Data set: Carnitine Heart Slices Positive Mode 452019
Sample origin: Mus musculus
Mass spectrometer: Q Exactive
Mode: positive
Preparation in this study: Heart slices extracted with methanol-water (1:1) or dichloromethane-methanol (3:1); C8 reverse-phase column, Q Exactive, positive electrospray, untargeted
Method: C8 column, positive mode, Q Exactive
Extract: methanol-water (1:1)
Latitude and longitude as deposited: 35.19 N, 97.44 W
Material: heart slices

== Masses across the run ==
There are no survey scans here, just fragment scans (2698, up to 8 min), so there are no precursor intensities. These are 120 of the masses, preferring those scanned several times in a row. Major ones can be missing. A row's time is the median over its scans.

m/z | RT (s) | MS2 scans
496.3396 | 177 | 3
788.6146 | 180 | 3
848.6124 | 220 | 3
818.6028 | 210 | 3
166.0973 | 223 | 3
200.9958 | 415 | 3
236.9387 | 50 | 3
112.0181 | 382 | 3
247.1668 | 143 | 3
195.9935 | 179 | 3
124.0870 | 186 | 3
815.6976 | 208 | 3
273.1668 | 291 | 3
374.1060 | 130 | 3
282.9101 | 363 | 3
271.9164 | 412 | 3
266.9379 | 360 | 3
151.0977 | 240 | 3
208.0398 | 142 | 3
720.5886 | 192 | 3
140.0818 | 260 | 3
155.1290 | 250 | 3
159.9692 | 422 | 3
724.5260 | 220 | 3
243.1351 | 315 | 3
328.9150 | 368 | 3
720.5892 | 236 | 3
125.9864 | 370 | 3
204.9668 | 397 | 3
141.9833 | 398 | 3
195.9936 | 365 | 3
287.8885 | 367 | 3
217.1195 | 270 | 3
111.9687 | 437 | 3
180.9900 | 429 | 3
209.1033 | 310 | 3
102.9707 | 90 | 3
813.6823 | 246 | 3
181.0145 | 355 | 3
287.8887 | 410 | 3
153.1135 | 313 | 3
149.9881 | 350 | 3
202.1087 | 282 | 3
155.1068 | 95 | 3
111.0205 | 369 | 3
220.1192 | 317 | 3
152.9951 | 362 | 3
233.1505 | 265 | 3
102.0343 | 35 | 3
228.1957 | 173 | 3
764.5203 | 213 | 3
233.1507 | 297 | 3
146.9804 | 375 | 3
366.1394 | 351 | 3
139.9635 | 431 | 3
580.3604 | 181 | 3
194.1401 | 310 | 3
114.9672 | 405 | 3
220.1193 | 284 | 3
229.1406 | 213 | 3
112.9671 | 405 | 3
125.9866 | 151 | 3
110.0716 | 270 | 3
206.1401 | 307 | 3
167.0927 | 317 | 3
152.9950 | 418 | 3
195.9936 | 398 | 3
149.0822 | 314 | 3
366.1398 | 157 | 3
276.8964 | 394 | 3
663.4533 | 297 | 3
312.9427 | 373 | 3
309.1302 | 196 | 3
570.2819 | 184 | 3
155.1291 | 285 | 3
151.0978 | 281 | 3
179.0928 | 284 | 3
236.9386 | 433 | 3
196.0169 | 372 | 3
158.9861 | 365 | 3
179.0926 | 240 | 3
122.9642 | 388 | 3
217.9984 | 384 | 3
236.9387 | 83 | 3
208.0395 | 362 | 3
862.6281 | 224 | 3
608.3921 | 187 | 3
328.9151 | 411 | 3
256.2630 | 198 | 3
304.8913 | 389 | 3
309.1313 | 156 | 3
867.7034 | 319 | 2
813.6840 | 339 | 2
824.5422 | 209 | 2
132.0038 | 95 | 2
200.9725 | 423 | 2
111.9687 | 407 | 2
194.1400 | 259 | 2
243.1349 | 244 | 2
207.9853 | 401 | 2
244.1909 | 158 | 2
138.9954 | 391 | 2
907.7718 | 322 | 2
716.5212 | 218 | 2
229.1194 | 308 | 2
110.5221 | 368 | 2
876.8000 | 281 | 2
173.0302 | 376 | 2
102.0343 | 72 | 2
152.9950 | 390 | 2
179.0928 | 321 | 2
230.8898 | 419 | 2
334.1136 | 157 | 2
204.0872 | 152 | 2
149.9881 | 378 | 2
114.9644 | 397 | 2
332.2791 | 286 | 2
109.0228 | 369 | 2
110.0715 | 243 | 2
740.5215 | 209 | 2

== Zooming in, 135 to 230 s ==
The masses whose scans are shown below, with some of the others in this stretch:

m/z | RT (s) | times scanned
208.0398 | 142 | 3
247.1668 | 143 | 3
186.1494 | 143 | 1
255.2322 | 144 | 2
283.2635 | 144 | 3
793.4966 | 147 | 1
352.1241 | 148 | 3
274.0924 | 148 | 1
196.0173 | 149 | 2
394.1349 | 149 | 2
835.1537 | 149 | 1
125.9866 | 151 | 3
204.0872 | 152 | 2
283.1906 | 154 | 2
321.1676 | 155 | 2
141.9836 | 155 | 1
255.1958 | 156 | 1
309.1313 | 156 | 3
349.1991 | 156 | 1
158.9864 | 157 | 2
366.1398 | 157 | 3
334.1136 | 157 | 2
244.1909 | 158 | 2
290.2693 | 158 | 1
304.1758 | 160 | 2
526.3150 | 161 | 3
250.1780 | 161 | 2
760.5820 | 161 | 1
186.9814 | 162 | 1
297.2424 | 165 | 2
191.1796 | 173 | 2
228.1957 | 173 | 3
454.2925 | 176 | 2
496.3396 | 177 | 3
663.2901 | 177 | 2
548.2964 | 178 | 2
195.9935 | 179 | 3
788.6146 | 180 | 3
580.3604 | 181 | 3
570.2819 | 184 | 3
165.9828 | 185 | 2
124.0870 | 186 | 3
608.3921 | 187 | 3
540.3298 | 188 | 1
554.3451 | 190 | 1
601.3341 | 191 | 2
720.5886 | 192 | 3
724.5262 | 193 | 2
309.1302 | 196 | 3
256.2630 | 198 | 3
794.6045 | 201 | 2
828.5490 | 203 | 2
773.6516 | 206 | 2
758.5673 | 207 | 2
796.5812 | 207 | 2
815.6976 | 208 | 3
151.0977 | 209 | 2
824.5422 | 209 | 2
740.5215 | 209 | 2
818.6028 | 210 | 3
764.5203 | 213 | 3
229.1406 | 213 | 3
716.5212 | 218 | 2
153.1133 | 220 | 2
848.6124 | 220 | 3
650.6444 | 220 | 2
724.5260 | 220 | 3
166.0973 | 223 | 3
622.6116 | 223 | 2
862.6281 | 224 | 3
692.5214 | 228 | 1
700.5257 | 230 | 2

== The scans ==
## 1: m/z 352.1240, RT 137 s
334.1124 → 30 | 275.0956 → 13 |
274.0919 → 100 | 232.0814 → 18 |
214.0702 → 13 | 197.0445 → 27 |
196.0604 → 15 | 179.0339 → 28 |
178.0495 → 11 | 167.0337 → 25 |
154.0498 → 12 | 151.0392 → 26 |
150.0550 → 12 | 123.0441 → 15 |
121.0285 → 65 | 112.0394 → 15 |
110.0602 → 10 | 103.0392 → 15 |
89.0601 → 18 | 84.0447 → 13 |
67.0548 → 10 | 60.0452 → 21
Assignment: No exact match. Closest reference: Aceneuramic acid, CC(=O)NC(C(O)CC(=O)C(=O)O)C(O)C(O)C(O)CO ([M+H]+ 310.1133), shifted by +42.0106 (+C2H2O). Likely C13H21NO10, observed as [M+H]+. The formula is firmer than the structure.
Peak assignments: 274.0919: C11H16NO7+ loss of C2H6O3 | 232.0814: C9H14NO6+ | 179.0339: C9H7O4+ | 178.0495: C9H8NO3+ | 167.0337: C8H7O4+ | 154.0498: C7H8NO3+ | 151.0392: C8H7O3+ | 150.0550: C8H8NO2+ | 123.0441: C7H7O2+ | 121.0285: C7H5O2+ | 112.0394: C5H6NO2+ | 110.0602: C6H8NO+ | 103.0392: C4H7O3+ | 84.0447: C4H6NO+ | 67.0548: C5H7+ | 60.0452: C2H6NO+

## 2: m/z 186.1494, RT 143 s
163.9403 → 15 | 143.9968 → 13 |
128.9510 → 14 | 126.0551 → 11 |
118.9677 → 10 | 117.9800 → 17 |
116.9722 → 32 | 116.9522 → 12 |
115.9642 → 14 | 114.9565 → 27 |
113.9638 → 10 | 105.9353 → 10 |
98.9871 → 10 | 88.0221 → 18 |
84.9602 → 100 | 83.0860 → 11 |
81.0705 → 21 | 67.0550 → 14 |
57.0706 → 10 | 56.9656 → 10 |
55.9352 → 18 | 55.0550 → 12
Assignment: Ion formula probably C10H20NO2+. Some main peaks are unassigned, so the spectrum may be mixed.

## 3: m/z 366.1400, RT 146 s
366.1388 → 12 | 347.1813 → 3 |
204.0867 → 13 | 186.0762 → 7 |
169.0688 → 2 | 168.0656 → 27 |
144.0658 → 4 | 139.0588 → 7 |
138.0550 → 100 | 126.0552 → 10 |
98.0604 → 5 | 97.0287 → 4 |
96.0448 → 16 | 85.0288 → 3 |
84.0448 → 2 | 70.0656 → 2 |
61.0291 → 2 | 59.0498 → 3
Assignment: Gal.beta.1-4GlcNAc, CC(=O)NC1C(O)OC(CO)C(OC2OC(CO)C(O)C(O)C2O)C1O or a close isomer (C14H25NO11, [M+H-H2O]+). Confidence 0.95. Class: Organooxygen compounds.
Peak assignments: 366.1388: precursor | 204.0867: C8H14NO5+ | 186.0762: C8H12NO4+ | 168.0656: C8H10NO3+ | 144.0658: C6H10NO3+ | 138.0550: C7H8NO2+ | 126.0552: C6H8NO2+ | 98.0604: C5H8NO+ | 97.0287: C5H5O2+ | 96.0448: C5H6NO+
Structure candidates for C14H25NO11 [M+H-H2O]+, most likely first: Gal.beta.1-4GlcNAc, CC(=O)NC1C(O)OC(CO)C(OC2OC(CO)C(O)C(O)C2O)C1O (0.33) | Glycan Lacto-N-biose, CC(=O)NC1C(O)OC(CO)C(O)C1OC1OC(CO)C(O)C(O)C1O (0.06) | other (0.61)

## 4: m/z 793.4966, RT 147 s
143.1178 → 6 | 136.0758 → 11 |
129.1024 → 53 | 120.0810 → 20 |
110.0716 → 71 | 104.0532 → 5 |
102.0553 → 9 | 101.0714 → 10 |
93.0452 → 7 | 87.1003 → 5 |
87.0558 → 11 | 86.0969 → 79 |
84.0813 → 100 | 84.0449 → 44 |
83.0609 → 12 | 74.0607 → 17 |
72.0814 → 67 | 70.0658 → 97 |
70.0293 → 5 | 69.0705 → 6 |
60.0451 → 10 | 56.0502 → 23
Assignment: Fragments with one fitting formula: 120.0810 C8H10N+, 110.0716 C5H8N3+, 102.0553 C4H8NO2+, 101.0714 C4H9N2O+, 93.0452 C5H5N2+, 87.0558 C3H7N2O+, 86.0969 C5H12N+, 84.0813 C5H10N+, 84.0449 C4H6NO+, 83.0609 C4H7N2+, 74.0607 C3H8NO+, 72.0814 C4H10N+, 70.0658 C4H8N+, 70.0293 C3H4NO+, 69.0705 C5H9+, 60.0451 C2H6NO+, 56.0502 C3H6N+. Often a marker: 120.0810 (phenylalanine immonium), 110.0716 (histidine immonium), 86.0969 (leucine or isoleucine immonium); isomers are possible.

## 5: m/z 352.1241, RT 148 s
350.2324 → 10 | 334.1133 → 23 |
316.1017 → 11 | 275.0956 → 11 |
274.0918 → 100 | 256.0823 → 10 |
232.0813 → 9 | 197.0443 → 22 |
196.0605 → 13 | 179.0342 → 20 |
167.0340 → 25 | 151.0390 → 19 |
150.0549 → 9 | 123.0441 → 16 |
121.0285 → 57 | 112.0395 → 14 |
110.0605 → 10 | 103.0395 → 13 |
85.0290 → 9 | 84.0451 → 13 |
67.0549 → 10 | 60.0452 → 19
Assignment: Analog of Aceneuramic acid (CC(=O)NC(C(O)CC(=O)C(=O)O)C(O)C(O)C(O)CO); mass difference +42.0106, +C2H2O. Ion C13H22NO10+, neutral C13H21NO10. The scaffold is a hypothesis.
Peak assignments: 334.1133: C13H20NO9+ loss of H2O | 274.0918: C11H16NO7+ loss of C2H6O3 | 256.0823: C11H14NO6+ | 232.0813: C9H14NO6+ | 179.0342: C9H7O4+ | 167.0340: C8H7O4+ | 151.0390: C8H7O3+ | 150.0549: C8H8NO2+ | 123.0441: C7H7O2+ | 121.0285: C7H5O2+ | 112.0395: C5H6NO2+ | 110.0605: C6H8NO+ | 103.0395: C4H7O3+ | 85.0290: C4H5O2+ | 84.0451: C4H6NO+ | 67.0549: C5H7+ | 60.0452: C2H6NO+

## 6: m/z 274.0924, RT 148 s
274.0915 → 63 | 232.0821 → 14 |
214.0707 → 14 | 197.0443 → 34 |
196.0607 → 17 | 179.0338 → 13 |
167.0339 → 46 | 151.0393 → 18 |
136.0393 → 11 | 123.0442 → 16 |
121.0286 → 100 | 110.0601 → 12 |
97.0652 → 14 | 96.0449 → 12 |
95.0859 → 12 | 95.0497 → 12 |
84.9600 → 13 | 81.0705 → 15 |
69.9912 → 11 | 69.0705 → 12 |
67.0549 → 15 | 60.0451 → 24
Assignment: Composition C11H16NO7+; not identified further. Confidence 1.00. Class: Organooxygen compounds.
Peak assignments: 274.0915: precursor | 232.0821: C9H14NO6+ loss of C2H2O | 197.0443: C9H9O5+ loss of C2H7NO2 | 196.0607: C9H10NO4+ loss of C2H6O3 | 179.0338: C9H7O4+ | 167.0339: C8H7O4+ | 151.0393: C8H7O3+ | 136.0393: C7H6NO2+ | 123.0442: C7H7O2+ | 121.0286: C7H5O2+ | 110.0601: C6H8NO+ | 97.0652: C6H9O+ | 96.0449: C5H6NO+ | 95.0859: C7H11+ | 95.0497: C6H7O+ | 81.0705: C6H9+ | 69.0705: C5H9+ | 67.0549: C5H7+ | 60.0451: C2H6NO+

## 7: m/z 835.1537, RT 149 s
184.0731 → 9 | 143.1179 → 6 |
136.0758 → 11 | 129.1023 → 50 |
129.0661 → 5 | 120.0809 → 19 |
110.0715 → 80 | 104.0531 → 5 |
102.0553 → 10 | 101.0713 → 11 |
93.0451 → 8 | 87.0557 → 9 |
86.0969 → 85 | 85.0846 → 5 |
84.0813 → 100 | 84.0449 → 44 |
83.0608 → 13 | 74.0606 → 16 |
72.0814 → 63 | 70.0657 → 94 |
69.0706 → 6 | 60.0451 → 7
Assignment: Fragments with one fitting formula: 129.0661 C5H9N2O2+, 120.0809 C8H10N+, 110.0715 C5H8N3+, 102.0553 C4H8NO2+, 101.0713 C4H9N2O+, 93.0451 C5H5N2+, 87.0557 C3H7N2O+, 86.0969 C5H12N+, 84.0813 C5H10N+, 84.0449 C4H6NO+, 83.0608 C4H7N2+, 74.0606 C3H8NO+, 72.0814 C4H10N+, 70.0657 C4H8N+, 69.0706 C5H9+, 60.0451 C2H6NO+. Often a marker: 120.0809 (phenylalanine immonium), 110.0715 (histidine immonium), 84.0813 (lysine or pipecolate immonium); isomers are possible.

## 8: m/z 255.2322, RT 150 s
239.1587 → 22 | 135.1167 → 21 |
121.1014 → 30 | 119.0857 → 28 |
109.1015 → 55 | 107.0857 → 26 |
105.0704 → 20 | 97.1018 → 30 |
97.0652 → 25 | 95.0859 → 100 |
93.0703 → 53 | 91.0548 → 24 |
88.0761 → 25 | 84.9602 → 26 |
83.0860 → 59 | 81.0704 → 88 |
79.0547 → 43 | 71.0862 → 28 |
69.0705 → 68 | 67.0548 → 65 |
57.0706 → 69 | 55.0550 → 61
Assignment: Composition C16H31O2+; not identified further. Confidence 1.00. Class: Fatty Acyls.
Peak assignments: 135.1167: C10H15+ | 121.1014: C9H13+ | 119.0857: C9H11+ | 109.1015: C8H13+ | 107.0857: C8H11+ | 105.0704: C8H9+ | 97.1018: C7H13+ | 97.0652: C6H9O+ | 95.0859: C7H11+ | 93.0703: C7H9+ | 91.0548: C7H7+ | 83.0860: C6H11+ | 81.0704: C6H9+ | 79.0547: C6H7+ | 71.0862: C5H11+ | 69.0705: C5H9+ | 67.0548: C5H7+ | 57.0706: C4H9+ | 55.0550: C4H7+

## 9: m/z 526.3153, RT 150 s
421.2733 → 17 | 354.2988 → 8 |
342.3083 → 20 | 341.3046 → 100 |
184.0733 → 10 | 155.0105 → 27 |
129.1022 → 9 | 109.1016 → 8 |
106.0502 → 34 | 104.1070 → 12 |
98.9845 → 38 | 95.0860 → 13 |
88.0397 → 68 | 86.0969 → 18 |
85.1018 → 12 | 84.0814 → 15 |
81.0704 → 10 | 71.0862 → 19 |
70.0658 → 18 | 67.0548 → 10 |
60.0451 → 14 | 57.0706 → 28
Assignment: [M+H]+ of LPS 18:0, C24H48NO9P. Confidence 0.92.
Peak assignments: 421.2733: C21H42O6P+ | 341.3046: C21H41O3+ | 184.0733: C5H15NO4P+ | 155.0105: C3H8O5P+ | 109.1016: C8H13+ | 106.0502: C3H8NO3+ | 104.1070: C5H14NO+ | 98.9845: H4O4P+ | 95.0860: C7H11+ | 88.0397: C3H6NO2+ | 86.0969: C5H12N+ | 85.1018: C6H13+ | 84.0814: C5H10N+ | 81.0704: C6H9+ | 71.0862: C5H11+ | 70.0658: C4H8N+ | 67.0548: C5H7+ | 60.0451: C2H6NO+ | 57.0706: C4H9+

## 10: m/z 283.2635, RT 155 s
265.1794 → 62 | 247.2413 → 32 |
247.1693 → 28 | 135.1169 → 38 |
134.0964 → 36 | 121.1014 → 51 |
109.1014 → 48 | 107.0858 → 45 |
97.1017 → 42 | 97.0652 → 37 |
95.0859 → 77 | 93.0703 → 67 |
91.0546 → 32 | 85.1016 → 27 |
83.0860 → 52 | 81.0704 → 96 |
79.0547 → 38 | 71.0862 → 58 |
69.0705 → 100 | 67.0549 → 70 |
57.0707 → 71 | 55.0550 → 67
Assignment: Tentative: FA 18:1 (C18H34O2, [M+H]+). Belongs to fatty acid.
Peak assignments: 135.1169: C10H15+ | 121.1014: C9H13+ | 109.1014: C8H13+ | 107.0858: C8H11+ | 97.1017: C7H13+ | 97.0652: C6H9O+ | 95.0859: C7H11+ | 93.0703: C7H9+ | 91.0546: C7H7+ | 85.1016: C6H13+ | 83.0860: C6H11+ | 81.0704: C6H9+ | 79.0547: C6H7+ | 71.0862: C5H11+ | 69.0705: C5H9+ | 67.0549: C5H7+ | 57.0707: C4H9+ | 55.0550: C4H7+

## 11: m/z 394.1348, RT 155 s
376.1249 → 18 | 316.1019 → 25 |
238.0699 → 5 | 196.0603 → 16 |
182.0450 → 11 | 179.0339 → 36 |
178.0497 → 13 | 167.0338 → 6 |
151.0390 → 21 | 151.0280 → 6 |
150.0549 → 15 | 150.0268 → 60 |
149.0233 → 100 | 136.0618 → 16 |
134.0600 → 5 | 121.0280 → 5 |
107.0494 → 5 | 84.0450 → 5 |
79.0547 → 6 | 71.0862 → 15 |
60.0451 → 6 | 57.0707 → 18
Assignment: C15H24NO11+; most likely C15H23NO11 as [M+H]+. No structure assigned. Confidence 0.76.
Peak assignments: 376.1249: C15H22NO10+ loss of H2O | 196.0603: C9H10NO4+ | 182.0450: C8H8NO4+ | 179.0339: C9H7O4+ | 178.0497: C9H8NO3+ | 167.0338: C8H7O4+ | 151.0390: C8H7O3+ | 150.0549: C8H8NO2+ | 149.0233: C8H5O3+ | 136.0618: C4H10NO4+ | 134.0600: C8H8NO+ | 121.0280: C7H5O2+ | 107.0494: C7H7O+ | 84.0450: C4H6NO+ | 79.0547: C6H7+ | 71.0862: C5H11+ | 60.0451: C2H6NO+ | 57.0707: C4H9+
Structure candidates for C15H23NO11 [M+H]+, most likely first: CC(=O)NC1C(O)CC(O)(C(=O)O)OC1C(OC(C)=O)C(O)COC(C)=O (0.19) | CC(=O)NC(C(O)CC(=O)C(=O)O)C(O)C(OC(C)=O)C(O)COC(C)=O (0.05) | CC(=O)NC1C(O)CC(O)(C(=O)O)OC1C(O)C(COC(C)=O)OC(C)=O (0.04) | other (0.72)

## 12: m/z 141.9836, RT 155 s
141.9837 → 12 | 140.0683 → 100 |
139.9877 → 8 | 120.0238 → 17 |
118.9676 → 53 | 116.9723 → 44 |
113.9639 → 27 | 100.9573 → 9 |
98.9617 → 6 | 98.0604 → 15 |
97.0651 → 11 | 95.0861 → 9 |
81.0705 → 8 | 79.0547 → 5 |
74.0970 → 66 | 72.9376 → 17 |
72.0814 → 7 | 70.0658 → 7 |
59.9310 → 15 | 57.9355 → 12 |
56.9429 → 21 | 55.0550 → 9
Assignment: Reads as inorganic or metal-containing ion. A better scan would help confirm this. Confidence 0.78.

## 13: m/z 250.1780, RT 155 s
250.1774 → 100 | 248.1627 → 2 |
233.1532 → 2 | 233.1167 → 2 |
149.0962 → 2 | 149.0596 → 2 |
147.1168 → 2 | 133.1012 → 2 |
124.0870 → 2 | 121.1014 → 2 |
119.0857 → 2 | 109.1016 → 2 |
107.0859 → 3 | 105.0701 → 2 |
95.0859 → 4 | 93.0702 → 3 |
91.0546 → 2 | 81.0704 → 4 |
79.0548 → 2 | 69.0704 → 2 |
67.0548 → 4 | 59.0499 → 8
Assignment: Composition C13H25NNaO2+; not identified further. Another ion of the same compound would help confirm this. Confidence 0.96.
Peak assignments: 250.1774: precursor | 149.0962: C10H13O+ | 147.1168: C11H15+ | 133.1012: C10H13+ | 121.1014: C9H13+ | 119.0857: C9H11+ | 109.1016: C8H13+ | 107.0859: C8H11+ | 105.0701: C8H9+ | 95.0859: C7H11+ | 93.0702: C7H9+ | 91.0546: C7H7+ | 81.0704: C6H9+ | 79.0548: C6H7+ | 69.0704: C5H9+ | 67.0548: C5H7+ | 59.0499: C3H7O+

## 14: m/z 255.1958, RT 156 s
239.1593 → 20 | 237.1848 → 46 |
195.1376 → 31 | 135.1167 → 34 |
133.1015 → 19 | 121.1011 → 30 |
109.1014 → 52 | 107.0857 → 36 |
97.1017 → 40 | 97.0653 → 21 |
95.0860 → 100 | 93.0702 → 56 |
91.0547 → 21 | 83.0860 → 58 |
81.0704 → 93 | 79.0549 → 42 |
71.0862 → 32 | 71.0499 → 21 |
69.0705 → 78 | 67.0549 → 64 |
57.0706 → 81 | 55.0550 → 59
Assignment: [M+H-H2O]+ of C15H28O4; a weak lead is 14-methoxy-14-oxotetradecanoic acid, COC(=O)CCCCCCCCCCCCC(=O)O or something close to it. Confidence 0.51.
Peak assignments: 237.1848: C15H25O2+ loss of H2O | 195.1376: C12H19O2+ loss of C3H8O | 135.1167: C10H15+ | 133.1015: C10H13+ | 121.1011: C9H13+ | 109.1014: C8H13+ | 107.0857: C8H11+ | 97.1017: C7H13+ | 97.0653: C6H9O+ | 95.0860: C7H11+ | 93.0702: C7H9+ | 91.0547: C7H7+ | 83.0860: C6H11+ | 81.0704: C6H9+ | 79.0549: C6H7+ | 71.0862: C5H11+ | 71.0499: C4H7O+ | 69.0705: C5H9+ | 67.0549: C5H7+ | 57.0706: C4H9+ | 55.0550: C4H7+
Structure candidates for C15H28O4 [M+H-H2O]+, most likely first: 14-methoxy-14-oxotetradecanoic acid, COC(=O)CCCCCCCCCCCCC(=O)O (0.37) | other (0.63)

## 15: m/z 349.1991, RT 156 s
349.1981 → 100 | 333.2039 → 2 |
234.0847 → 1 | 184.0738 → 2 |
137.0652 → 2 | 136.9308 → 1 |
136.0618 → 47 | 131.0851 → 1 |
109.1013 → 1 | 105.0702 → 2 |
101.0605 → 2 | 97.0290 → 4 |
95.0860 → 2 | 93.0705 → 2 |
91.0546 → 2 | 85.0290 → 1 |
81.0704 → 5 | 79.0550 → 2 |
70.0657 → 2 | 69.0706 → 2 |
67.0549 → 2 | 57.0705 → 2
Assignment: Ion formula probably C18H30NaO5+. A better scan would help confirm this.

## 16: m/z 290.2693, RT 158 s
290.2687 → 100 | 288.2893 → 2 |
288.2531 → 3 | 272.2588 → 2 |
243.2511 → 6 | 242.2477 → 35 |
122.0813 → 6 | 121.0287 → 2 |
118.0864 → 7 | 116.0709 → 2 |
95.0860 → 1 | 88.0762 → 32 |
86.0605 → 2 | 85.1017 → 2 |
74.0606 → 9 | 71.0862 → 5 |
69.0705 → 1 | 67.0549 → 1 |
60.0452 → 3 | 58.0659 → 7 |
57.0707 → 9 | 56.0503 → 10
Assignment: C16H36NO3+; most likely C16H35NO3 as [M+H]+. No structure assigned. Confidence 0.88. Class: Organonitrogen compounds.
Peak assignments: 290.2687: precursor | 272.2588: C16H34NO2+ loss of H2O | 242.2477: C15H32NO+ loss of CH4O2 | 122.0813: C4H12NO3+ | 118.0864: C5H12NO2+ | 116.0709: C5H10NO2+ | 88.0762: C4H10NO+ | 86.0605: C4H8NO+ | 85.1017: C6H13+ | 74.0606: C3H8NO+ | 71.0862: C5H11+ | 69.0705: C5H9+ | 60.0452: C2H6NO+ | 58.0659: C3H8N+ | 57.0707: C4H9+ | 56.0503: C3H6N+
Structure candidates for C16H35NO3 [M+H]+, most likely first: N,N-bis(2-hydroxyethyl)dodecan-1-amine oxide, CCCCCCCCCCCC[N+]([O-])(CCO)CCO (0.49) | other (0.51)

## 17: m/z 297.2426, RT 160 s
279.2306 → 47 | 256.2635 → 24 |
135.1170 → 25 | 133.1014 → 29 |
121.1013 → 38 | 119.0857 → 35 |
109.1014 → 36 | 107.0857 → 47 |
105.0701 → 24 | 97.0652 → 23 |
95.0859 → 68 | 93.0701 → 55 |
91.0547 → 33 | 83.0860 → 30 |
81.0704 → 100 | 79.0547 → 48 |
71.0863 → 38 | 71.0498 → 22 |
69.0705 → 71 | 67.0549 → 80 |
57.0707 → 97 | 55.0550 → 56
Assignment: Composition C18H33O3+; not identified further. Confidence 1.00.
Peak assignments: 135.1170: C10H15+ | 133.1014: C10H13+ | 121.1013: C9H13+ | 119.0857: C9H11+ | 109.1014: C8H13+ | 107.0857: C8H11+ | 105.0701: C8H9+ | 97.0652: C6H9O+ | 95.0859: C7H11+ | 93.0701: C7H9+ | 91.0547: C7H7+ | 83.0860: C6H11+ | 81.0704: C6H9+ | 79.0547: C6H7+ | 71.0863: C5H11+ | 71.0498: C4H7O+ | 69.0705: C5H9+ | 67.0549: C5H7+ | 57.0707: C4H9+ | 55.0550: C4H7+

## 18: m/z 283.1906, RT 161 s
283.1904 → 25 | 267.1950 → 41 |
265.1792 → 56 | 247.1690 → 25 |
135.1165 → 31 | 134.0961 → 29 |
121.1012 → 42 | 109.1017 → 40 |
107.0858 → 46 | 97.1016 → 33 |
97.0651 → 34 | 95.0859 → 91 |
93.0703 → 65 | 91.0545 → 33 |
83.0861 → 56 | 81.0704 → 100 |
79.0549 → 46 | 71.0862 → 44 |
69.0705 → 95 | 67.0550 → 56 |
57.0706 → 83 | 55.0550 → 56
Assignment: Composition C16H27O4+; not identified further. Confidence 0.99.
Peak assignments: 283.1904: precursor | 247.1690: C16H23O2+ loss of 2 H2O | 135.1165: C10H15+ | 121.1012: C9H13+ | 109.1017: C8H13+ | 107.0858: C8H11+ | 97.1016: C7H13+ | 97.0651: C6H9O+ | 95.0859: C7H11+ | 93.0703: C7H9+ | 91.0545: C7H7+ | 83.0861: C6H11+ | 81.0704: C6H9+ | 79.0549: C6H7+ | 71.0862: C5H11+ | 69.0705: C5H9+ | 67.0550: C5H7+ | 57.0706: C4H9+ | 55.0550: C4H7+

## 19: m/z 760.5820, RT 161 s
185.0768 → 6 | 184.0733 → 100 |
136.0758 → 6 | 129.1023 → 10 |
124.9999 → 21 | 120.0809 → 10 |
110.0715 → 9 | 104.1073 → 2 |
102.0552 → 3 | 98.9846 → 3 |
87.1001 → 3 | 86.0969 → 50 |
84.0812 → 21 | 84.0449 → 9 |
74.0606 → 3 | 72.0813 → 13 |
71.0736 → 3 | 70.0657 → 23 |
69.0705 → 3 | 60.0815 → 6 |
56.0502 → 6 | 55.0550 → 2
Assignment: [M+H]+ of PC 34:1, C42H82NO8P (rule-based lipid annotation). Sum composition; the individual chains are not resolved.
Peak assignments: 184.0733: C5H15NO4P+ | 136.0758: C8H10NO+ | 124.9999: C2H6O4P+ | 120.0809: C8H10N+ | 86.0969: C5H12N+ | 84.0812: C5H10N+ | 84.0449: C4H6NO+ | 72.0813: C4H10N+ | 70.0657: C4H8N+ | 60.0815: C3H10N+ | 56.0502: C3H6N+

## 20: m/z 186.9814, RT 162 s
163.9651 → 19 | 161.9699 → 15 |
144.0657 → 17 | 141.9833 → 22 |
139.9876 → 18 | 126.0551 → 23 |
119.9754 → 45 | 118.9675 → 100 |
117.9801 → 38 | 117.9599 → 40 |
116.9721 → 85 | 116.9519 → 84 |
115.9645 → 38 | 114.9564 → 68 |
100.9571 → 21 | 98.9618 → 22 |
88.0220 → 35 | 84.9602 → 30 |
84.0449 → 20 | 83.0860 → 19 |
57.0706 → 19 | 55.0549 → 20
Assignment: Reads as inorganic or metal-containing ion. Confidence 0.80.

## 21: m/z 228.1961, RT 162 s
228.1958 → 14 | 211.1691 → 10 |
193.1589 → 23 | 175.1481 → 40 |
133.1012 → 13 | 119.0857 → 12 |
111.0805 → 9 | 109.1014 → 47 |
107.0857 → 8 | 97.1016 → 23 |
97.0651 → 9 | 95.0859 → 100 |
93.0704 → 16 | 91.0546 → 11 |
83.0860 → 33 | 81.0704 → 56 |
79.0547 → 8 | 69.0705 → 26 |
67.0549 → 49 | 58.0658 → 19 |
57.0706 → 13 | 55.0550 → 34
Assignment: Composition C13H26NO2+; not identified further. Confidence 0.99.
Peak assignments: 228.1958: precursor | 211.1691: C13H23O2+ loss of NH3 | 193.1589: C13H21O+ loss of H2O + NH3 | 175.1481: C13H19+ loss of 2 H2O + NH3 | 133.1012: C10H13+ | 119.0857: C9H11+ | 111.0805: C7H11O+ | 109.1014: C8H13+ | 107.0857: C8H11+ | 97.1016: C7H13+ | 97.0651: C6H9O+ | 95.0859: C7H11+ | 93.0704: C7H9+ | 91.0546: C7H7+ | 83.0860: C6H11+ | 81.0704: C6H9+ | 79.0547: C6H7+ | 69.0705: C5H9+ | 67.0549: C5H7+ | 57.0706: C4H9+ | 55.0550: C4H7+

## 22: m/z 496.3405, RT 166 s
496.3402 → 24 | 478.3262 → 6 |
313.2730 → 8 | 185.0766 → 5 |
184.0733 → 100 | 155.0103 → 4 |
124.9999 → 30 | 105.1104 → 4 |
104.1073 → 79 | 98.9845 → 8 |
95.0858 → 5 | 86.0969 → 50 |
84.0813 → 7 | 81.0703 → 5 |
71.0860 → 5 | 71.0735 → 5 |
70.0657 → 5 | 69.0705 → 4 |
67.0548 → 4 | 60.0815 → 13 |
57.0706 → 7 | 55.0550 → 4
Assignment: Fragments are those of a lysophosphatidylcholine. Mass fits LPC 16:0, C24H50NO7P, as [M+H]+.
Peak assignments: 496.3402: precursor | 184.0733: C5H15NO4P+ | 124.9999: C2H6O4P+ | 104.1073: C5H14NO+ | 98.9845: H4O4P+ | 95.0858: C7H11+ | 86.0969: C5H12N+ | 84.0813: C5H10N+ | 81.0703: C6H9+ | 71.0860: C5H11+ | 70.0657: C4H8N+ | 69.0705: C5H9+ | 60.0815: C3H10N+ | 57.0706: C4H9+

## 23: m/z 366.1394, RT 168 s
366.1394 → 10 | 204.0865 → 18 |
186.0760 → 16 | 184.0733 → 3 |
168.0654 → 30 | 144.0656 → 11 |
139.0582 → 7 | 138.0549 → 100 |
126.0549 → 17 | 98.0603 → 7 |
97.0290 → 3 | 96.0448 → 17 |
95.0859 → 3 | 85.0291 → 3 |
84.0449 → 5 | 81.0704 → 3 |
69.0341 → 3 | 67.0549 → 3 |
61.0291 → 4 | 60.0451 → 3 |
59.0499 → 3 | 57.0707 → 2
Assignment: [M+H-H2O]+, C14H25NO11, CC(=O)NC1C(O)OC(CO)C(O)C1OC1OC(CO)C(O)C(O)C1O, Glycan Lacto-N-biose [level 2] No standard was run, so an isomer is possible.
Peak assignments: 366.1394: precursor | 204.0865: C8H14NO5+ | 186.0760: C8H12NO4+ | 168.0654: C8H10NO3+ | 144.0656: C6H10NO3+ | 138.0549: C7H8NO2+ | 126.0549: C6H8NO2+ | 98.0603: C5H8NO+ | 97.0290: C5H5O2+ | 96.0448: C5H6NO+ | 85.0291: C4H5O2+ | 84.0449: C4H6NO+

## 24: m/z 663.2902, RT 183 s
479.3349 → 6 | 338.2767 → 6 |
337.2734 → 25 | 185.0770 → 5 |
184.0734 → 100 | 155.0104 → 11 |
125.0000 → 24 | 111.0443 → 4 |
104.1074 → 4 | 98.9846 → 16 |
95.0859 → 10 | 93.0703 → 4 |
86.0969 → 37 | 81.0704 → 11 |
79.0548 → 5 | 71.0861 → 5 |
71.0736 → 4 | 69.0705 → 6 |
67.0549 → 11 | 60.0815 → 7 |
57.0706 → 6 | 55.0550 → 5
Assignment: Fragments with one fitting formula: 95.0859 C7H11+, 86.0969 C5H12N+, 81.0704 C6H9+, 69.0705 C5H9+, 67.0549 C5H7+, 60.0815 C3H10N+, 57.0706 C4H9+.

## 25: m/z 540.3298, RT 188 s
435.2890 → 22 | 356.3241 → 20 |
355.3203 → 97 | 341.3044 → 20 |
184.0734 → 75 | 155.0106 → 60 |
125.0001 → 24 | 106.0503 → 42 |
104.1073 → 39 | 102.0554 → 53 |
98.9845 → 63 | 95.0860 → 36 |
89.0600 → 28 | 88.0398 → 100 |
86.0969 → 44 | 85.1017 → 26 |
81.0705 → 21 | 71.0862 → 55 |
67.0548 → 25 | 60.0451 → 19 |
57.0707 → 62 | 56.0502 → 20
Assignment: Tentatively the lipid LPS 19:0 (C25H50NO9P, [M+H]+). Confidence 0.68.
Peak assignments: 435.2890: C22H44O6P+ | 355.3203: C22H43O3+ | 184.0734: C5H15NO4P+ | 155.0106: C3H8O5P+ | 125.0001: C2H6O4P+ | 106.0503: C3H8NO3+ | 104.1073: C5H14NO+ | 102.0554: C4H8NO2+ | 98.9845: H4O4P+ | 95.0860: C7H11+ | 89.0600: C4H9O2+ | 88.0398: C3H6NO2+ | 86.0969: C5H12N+ | 85.1017: C6H13+ | 81.0705: C6H9+ | 71.0862: C5H11+ | 67.0548: C5H7+ | 60.0451: C2H6NO+ | 57.0707: C4H9+ | 56.0502: C3H6N+

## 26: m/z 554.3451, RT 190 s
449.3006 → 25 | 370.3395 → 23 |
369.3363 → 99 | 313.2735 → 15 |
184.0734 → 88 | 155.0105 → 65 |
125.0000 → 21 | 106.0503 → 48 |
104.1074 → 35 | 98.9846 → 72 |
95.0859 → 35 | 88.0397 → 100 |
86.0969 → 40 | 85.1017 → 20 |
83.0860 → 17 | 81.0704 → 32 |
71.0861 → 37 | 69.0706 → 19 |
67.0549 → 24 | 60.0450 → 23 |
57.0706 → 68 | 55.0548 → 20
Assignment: Tentatively the lipid LPS 20:0 (C26H52NO9P, [M+H]+). Confidence 0.66.
Peak assignments: 369.3363: C23H45O3+ | 313.2735: C19H37O3+ | 184.0734: C5H15NO4P+ | 155.0105: C3H8O5P+ | 125.0000: C2H6O4P+ | 106.0503: C3H8NO3+ | 104.1074: C5H14NO+ | 98.9846: H4O4P+ | 95.0859: C7H11+ | 88.0397: C3H6NO2+ | 86.0969: C5H12N+ | 85.1017: C6H13+ | 83.0860: C6H11+ | 81.0704: C6H9+ | 71.0861: C5H11+ | 69.0706: C5H9+ | 67.0549: C5H7+ | 60.0450: C2H6NO+ | 57.0706: C4H9+ | 55.0548: C4H7+

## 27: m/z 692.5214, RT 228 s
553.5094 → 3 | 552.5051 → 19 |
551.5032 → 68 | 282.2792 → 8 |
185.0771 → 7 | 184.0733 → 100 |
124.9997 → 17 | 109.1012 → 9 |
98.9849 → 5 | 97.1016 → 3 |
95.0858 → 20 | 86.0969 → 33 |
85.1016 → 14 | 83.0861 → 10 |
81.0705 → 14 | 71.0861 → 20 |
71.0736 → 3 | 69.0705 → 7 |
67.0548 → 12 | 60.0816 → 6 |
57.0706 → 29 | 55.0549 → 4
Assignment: Ion formula probably C37H75NO8P+. A better scan would help confirm this. Confidence 0.66.
Peak assignments: 551.5032: C35H67O4+ | 282.2792: C18H36NO+ | 184.0733: C5H15NO4P+ | 124.9997: C2H6O4P+ | 109.1012: C8H13+ | 98.9849: H4O4P+ | 95.0858: C7H11+ | 86.0969: C5H12N+ | 85.1016: C6H13+ | 83.0861: C6H11+ | 81.0705: C6H9+ | 71.0861: C5H11+ | 69.0705: C5H9+ | 67.0548: C5H7+ | 60.0816: C3H10N+ | 57.0706: C4H9+ | 55.0549: C4H7+

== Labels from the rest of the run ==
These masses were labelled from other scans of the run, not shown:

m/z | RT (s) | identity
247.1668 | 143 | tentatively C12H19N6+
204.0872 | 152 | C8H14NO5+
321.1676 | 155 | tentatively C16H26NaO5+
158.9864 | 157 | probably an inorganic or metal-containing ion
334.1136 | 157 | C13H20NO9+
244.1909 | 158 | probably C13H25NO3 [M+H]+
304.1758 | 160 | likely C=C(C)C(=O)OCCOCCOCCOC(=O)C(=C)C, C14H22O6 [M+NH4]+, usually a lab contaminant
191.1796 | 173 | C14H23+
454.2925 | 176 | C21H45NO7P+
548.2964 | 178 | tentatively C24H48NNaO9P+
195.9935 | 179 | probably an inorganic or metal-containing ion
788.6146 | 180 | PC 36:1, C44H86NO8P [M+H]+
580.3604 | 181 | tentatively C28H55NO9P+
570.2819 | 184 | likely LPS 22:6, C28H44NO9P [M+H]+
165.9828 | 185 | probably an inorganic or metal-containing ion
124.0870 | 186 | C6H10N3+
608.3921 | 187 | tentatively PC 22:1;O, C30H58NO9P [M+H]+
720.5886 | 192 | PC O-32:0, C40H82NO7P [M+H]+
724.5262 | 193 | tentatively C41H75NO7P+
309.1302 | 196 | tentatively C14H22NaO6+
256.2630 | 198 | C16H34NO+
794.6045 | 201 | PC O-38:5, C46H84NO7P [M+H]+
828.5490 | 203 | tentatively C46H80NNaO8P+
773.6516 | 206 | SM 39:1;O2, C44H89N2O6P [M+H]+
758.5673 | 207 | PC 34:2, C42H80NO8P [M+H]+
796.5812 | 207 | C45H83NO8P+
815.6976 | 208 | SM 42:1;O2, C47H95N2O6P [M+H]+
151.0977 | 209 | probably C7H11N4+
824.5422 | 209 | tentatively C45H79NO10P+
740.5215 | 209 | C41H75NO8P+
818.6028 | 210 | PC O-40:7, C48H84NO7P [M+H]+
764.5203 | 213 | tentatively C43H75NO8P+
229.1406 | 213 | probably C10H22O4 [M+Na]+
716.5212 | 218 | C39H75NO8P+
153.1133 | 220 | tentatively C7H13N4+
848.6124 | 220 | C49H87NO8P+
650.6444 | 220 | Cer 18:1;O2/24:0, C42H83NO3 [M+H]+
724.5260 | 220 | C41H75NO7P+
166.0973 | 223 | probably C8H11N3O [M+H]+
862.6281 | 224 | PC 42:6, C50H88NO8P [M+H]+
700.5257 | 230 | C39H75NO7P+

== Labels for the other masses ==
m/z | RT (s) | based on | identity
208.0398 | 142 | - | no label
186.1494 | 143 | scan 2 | tentatively C10H20NO2+ (the spectrum may be mixed)
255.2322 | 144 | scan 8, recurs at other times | C16H31O2+ (perhaps background, or a peak's tail)
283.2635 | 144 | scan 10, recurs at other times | tentatively FA 18:1 or an isomer, C18H34O2 [M+H]+ (perhaps background, or a peak's tail)
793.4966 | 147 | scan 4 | no label
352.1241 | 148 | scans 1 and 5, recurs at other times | probably C13H21NO10 [M+H]+ (perhaps background, or a peak's tail)
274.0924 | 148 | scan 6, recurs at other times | C11H16NO7+ (perhaps background, or a peak's tail)
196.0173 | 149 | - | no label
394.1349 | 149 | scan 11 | probably C15H23NO11 [M+H]+
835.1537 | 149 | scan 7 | no label
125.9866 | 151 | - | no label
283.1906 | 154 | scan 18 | C16H27O4+
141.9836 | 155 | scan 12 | probably an inorganic or metal-containing ion
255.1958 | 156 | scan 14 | tentatively 14-methoxy-14-oxotetradecanoic acid or an isomer, C15H28O4 [M+H-H2O]+
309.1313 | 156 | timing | probably [M+Na]+ of the molecule that gives 304.1758 (likely C=C(C)C(=O)OCCOCCOCCOC(=O)C(=C)C), usually a lab contaminant
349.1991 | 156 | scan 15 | tentatively C18H30NaO5+
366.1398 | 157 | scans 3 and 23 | Gal.beta.1-4GlcNAc or an isomer, C14H25NO11 [M+H-H2O]+
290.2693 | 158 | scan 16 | probably C16H35NO3 [M+H]+
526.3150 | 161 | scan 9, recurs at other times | LPS 18:0, C24H48NO9P [M+H]+ (perhaps background, or a peak's tail)
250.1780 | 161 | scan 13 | probably C13H25NNaO2+
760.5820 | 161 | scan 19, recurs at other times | PC 34:1, C42H82NO8P [M+H]+ (perhaps background, or a peak's tail)
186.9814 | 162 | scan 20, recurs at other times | probably an inorganic or metal-containing ion (perhaps background, or a peak's tail)
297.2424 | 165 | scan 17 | C18H33O3+
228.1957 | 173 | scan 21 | C13H26NO2+
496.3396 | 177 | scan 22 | LPC 16:0, C24H50NO7P [M+H]+
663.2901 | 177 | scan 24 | no label
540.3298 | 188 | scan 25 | tentatively LPS 19:0, C25H50NO9P [M+H]+
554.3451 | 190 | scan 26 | tentatively LPS 20:0, C26H52NO9P [M+H]+
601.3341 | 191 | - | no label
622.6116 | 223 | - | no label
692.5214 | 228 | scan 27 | tentatively C37H75NO8P+

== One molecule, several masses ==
- At 160 s, 2 masses probably come from one molecule, likely C=C(C)C(=O)OCCOCCOCCOC(=O)C(=C)C (C14H22O6), usually a lab contaminant: 304.1758 [M+NH4]+ and 309.1313 [M+Na]+.